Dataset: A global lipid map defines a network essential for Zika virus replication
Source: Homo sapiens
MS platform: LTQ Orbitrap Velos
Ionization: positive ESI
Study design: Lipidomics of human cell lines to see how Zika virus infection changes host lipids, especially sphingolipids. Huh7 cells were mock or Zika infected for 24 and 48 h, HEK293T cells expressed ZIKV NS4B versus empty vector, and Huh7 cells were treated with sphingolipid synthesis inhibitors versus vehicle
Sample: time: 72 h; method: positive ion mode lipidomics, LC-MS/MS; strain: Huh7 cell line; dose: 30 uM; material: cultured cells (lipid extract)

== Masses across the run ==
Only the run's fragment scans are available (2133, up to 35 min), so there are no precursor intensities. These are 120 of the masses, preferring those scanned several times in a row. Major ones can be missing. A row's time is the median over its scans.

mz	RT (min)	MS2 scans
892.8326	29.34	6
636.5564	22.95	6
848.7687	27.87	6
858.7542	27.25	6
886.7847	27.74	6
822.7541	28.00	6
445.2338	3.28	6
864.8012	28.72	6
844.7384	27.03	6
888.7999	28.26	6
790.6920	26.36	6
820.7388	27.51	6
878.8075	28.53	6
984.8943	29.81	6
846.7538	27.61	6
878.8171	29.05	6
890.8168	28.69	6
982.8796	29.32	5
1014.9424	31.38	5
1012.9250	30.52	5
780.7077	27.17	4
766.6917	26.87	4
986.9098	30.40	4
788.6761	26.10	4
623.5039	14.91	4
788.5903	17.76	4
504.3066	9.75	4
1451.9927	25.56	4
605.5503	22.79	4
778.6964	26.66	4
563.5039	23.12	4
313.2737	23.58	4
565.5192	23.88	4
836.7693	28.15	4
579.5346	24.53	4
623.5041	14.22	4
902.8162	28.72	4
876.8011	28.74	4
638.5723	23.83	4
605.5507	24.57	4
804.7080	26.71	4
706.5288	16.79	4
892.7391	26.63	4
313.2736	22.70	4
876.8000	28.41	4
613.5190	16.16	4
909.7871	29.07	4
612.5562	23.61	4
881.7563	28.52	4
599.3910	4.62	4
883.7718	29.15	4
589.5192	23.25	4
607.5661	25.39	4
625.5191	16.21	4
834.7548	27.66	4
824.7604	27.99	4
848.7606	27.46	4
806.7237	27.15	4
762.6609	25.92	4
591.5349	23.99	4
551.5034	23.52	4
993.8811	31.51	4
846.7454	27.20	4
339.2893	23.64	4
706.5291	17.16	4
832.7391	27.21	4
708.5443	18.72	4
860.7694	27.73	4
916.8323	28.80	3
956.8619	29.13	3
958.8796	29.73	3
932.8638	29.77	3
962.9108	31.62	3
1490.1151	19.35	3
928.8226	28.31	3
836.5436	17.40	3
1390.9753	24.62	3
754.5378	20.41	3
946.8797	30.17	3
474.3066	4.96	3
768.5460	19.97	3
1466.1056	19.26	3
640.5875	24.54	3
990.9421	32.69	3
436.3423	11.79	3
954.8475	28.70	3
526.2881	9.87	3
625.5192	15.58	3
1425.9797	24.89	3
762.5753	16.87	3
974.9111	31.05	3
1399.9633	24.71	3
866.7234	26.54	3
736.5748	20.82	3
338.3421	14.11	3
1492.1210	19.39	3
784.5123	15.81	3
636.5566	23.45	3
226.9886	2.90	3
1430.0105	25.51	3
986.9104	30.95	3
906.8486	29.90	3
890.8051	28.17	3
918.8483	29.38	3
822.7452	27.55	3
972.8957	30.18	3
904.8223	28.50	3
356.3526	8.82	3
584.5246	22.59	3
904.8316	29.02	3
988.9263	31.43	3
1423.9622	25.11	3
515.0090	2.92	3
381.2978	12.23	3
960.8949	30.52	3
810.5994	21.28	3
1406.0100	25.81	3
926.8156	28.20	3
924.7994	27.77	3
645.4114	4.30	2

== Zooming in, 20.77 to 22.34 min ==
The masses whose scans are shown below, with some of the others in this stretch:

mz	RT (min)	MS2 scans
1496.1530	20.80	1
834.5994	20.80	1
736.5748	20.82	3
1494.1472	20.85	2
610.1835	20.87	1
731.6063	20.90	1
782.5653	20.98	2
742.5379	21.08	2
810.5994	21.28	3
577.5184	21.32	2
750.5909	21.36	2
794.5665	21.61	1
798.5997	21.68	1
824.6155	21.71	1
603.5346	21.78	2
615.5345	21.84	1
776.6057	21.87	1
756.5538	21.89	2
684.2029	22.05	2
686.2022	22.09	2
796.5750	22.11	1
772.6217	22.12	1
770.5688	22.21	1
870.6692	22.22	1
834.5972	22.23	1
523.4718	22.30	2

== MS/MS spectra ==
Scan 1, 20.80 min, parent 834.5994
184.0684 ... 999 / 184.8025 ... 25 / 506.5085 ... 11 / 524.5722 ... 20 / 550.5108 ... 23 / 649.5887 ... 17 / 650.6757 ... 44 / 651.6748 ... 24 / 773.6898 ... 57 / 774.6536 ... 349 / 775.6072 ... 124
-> Tentative composition C48H85NO8P+. Some main peaks are unassigned, so the spectrum may be mixed.

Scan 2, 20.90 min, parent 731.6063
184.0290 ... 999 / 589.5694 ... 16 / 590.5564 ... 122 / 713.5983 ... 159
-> Tentative composition C41H84N2O6P+.
Assigned peaks:
713.5983 C41H82N2O5P+ loss of H2O
184.0290 C8H9O3P+•

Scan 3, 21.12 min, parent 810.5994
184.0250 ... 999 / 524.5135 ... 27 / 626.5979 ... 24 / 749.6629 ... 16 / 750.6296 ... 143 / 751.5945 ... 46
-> A weak lead: PC 38:4, C46H84NO8P, [M+H]+. A better scan would help confirm this.
Assigned peaks:
184.0250 C7H6NO5+

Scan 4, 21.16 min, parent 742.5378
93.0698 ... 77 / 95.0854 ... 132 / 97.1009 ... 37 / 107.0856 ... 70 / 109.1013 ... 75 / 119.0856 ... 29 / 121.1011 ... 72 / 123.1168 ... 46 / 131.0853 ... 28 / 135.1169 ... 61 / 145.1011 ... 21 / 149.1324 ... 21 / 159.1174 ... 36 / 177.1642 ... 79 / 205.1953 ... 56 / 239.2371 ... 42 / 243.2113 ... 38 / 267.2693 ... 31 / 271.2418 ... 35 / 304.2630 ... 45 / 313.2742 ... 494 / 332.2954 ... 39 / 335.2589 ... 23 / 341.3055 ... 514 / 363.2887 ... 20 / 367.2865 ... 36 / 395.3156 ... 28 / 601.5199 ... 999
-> Fragments are those of a phosphatidylethanolamine. Mass fits PE 36:3, C41H76NO8P, as [M+H]+.
Assigned peaks:
601.5199 C39H69O4+
341.3055 C21H41O3+
313.2742 C19H37O3+
304.2630 C20H34NO+
239.2371 C16H31O+
205.1953 C15H25+
177.1642 C13H21+
135.1169 C10H15+
123.1168 C9H15+
121.1011 C9H13+
109.1013 C8H13+
107.0856 C8H11+
95.0854 C7H11+
93.0698 C7H9+

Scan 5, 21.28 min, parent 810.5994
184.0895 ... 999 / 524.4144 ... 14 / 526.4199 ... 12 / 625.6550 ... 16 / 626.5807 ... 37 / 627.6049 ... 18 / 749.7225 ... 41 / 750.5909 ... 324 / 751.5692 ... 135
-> Likely formula C46H84NO8P ([M+H]+, ion C46H85NO8P+). Class: Glycerophospholipids. A better scan would help confirm this.

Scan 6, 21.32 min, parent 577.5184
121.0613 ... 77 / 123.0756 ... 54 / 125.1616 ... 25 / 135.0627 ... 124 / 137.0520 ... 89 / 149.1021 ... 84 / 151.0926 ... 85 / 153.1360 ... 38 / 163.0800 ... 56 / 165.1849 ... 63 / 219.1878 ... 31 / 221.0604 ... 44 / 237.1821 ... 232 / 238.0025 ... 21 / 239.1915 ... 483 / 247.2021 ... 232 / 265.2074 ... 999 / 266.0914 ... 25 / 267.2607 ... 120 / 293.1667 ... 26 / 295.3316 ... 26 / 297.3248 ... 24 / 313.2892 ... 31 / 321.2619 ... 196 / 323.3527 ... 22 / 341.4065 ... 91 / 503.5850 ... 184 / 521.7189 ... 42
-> Composition C37H69O4+; not identified further. A better scan would help confirm this. Some main peaks are unassigned, so the spectrum may be mixed.

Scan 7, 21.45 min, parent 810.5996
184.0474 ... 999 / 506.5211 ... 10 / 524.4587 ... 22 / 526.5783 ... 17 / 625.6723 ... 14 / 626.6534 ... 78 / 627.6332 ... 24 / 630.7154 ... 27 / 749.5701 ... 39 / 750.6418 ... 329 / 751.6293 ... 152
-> Tentative composition C46H85NO8P+. A better scan would help confirm this. Some main peaks are unassigned, so the spectrum may be mixed.

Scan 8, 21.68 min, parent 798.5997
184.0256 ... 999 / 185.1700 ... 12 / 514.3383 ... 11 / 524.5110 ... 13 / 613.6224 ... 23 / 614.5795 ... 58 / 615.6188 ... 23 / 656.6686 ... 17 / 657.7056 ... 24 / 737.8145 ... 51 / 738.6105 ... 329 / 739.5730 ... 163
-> Tentative composition C45H85NO8P+. A better scan would help confirm this.

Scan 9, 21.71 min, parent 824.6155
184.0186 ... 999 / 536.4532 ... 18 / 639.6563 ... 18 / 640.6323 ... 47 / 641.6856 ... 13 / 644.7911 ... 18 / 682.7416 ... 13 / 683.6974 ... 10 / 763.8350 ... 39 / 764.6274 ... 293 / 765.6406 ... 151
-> Tentative composition C47H87NO8P+. Some main peaks are unassigned, so the spectrum may be mixed.

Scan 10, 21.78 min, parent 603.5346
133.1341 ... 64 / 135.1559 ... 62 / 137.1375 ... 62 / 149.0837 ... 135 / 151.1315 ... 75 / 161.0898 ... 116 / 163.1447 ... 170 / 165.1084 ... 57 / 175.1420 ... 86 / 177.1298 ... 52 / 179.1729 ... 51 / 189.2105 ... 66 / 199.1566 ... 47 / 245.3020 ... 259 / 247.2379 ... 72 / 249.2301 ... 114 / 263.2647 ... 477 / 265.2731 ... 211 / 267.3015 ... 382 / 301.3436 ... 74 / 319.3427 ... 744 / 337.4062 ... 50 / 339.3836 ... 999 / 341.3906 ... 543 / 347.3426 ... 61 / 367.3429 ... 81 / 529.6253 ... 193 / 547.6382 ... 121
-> Composition C39H71O4+; not identified further. A better scan would help confirm this. Some main peaks are unassigned, so the spectrum may be mixed.

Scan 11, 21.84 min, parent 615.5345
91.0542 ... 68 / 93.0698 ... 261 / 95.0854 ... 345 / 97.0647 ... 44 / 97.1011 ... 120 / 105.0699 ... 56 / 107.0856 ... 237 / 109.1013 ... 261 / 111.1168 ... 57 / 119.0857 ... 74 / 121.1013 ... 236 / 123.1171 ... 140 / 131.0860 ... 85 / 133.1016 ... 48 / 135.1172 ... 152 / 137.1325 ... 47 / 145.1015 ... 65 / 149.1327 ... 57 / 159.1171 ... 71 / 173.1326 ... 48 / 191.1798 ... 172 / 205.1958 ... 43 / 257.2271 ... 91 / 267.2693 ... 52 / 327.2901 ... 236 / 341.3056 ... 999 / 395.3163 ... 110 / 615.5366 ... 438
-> Tentative composition C40H71O4+. Class: Glycerolipids.
Assigned peaks:
615.5366 C40H71O4+ (precursor)
395.3163 C24H43O4+
341.3056 C21H41O3+
327.2901 C20H39O3+
267.2693 C18H35O+
257.2271 C19H29+
205.1958 C15H25+
191.1798 C14H23+
173.1326 C13H17+
159.1171 C12H15+
149.1327 C11H17+
145.1015 C11H13+
137.1325 C10H17+
135.1172 C10H15+
133.1016 C10H13+
131.0860 C10H11+
123.1171 C9H15+
121.1013 C9H13+
119.0857 C9H11+
111.1168 C8H15+
109.1013 C8H13+
107.0856 C8H11+
105.0699 C8H9+
97.1011 C7H13+
97.0647 C6H9O+
95.0854 C7H11+
93.0698 C7H9+
91.0542 C7H7+

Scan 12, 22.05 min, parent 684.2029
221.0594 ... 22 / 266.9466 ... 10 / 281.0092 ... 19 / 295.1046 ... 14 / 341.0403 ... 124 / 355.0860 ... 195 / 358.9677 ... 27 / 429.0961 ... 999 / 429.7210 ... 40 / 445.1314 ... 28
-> Reads as siloxane background ion. A better scan would help confirm this.

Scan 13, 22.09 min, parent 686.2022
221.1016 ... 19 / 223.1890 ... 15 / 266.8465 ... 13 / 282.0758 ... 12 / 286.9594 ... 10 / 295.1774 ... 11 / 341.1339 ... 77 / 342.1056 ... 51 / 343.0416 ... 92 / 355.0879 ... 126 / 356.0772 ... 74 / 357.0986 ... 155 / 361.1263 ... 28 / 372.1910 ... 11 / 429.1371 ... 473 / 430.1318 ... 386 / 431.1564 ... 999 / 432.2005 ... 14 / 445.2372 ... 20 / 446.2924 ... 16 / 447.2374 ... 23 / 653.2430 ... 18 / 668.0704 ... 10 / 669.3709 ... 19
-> Reads as siloxane background ion. A better scan would help confirm this.

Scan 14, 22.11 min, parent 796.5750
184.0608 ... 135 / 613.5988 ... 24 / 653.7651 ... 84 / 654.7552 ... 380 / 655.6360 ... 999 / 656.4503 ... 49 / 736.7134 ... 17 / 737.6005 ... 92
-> Tentative composition C45H81NO8P+. What was isolated is the M+2 isotope of that ion.

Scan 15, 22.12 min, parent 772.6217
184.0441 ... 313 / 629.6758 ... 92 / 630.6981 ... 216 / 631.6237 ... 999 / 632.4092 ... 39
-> Tentative composition C44H87NO7P+.

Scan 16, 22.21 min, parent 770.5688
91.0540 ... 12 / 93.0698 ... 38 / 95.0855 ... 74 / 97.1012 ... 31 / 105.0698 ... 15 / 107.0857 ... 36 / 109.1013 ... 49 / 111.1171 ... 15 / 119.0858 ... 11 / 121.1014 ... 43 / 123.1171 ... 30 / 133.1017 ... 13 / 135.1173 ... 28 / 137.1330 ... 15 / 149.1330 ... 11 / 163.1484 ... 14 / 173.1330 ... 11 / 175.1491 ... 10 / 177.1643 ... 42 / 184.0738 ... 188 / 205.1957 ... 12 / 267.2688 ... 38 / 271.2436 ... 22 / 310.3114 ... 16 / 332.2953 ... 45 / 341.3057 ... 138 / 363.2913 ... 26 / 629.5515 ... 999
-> Composition C43H81NO8P+; not identified further. Class: Glycerophospholipids.
Assigned peaks:
629.5515 C41H73O4+
341.3057 C21H41O3+
332.2953 C22H38NO+
184.0738 C5H15NO4P+
177.1643 C13H21+
121.1014 C9H13+
109.1013 C8H13+
95.0855 C7H11+

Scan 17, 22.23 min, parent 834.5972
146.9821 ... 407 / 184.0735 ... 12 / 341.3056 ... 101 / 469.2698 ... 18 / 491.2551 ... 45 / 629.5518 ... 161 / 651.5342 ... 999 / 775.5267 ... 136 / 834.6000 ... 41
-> Tentative composition C46H86NNaO8P+. Class: Glycerophospholipids.
Assigned peaks:
834.6000 C46H86NNaO8P+ (precursor)
775.5267 C43H77NaO8P+ loss of C3H9N
491.2551 C25H41NaO6P+
341.3056 C21H41O3+
146.9821 C2H5NaO4P+

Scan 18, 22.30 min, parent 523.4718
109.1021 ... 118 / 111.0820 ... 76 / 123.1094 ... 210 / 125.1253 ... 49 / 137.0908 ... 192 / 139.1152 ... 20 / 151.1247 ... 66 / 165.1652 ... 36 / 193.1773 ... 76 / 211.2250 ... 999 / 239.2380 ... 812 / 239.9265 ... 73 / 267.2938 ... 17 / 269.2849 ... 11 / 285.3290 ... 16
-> Composition C33H63O4+; not identified further. A better scan would help confirm this.

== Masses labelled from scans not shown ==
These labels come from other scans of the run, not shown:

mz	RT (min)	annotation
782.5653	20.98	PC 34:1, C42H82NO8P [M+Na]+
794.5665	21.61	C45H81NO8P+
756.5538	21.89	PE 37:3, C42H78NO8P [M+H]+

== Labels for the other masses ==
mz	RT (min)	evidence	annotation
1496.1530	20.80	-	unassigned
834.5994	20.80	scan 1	tentatively C48H85NO8P+ (the spectrum may be mixed)
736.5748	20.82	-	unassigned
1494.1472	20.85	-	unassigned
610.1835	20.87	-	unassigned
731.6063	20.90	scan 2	tentatively C41H84N2O6P+
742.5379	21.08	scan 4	PE 36:3, C41H76NO8P [M+H]+
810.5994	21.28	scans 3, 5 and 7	tentatively PC 38:4, C46H84NO8P [M+H]+
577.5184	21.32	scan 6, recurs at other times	probably C37H69O4+ (the spectrum may be mixed) (perhaps background, or a peak's tail)
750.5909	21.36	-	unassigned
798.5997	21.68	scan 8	tentatively C45H85NO8P+
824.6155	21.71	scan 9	tentatively C47H87NO8P+ (the spectrum may be mixed)
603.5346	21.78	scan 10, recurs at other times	probably C39H71O4+ (the spectrum may be mixed) (perhaps background, or a peak's tail)
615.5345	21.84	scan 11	tentatively C40H71O4+
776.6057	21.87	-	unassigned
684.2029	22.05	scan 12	probably a siloxane background ion
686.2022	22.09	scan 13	probably a siloxane background ion
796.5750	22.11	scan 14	perhaps an isotope peak of C45H81NO8P+
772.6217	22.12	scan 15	tentatively C44H87NO7P+
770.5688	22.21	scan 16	C43H81NO8P+
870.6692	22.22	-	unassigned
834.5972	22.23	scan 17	tentatively C46H86NNaO8P+
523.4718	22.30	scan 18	probably C33H63O4+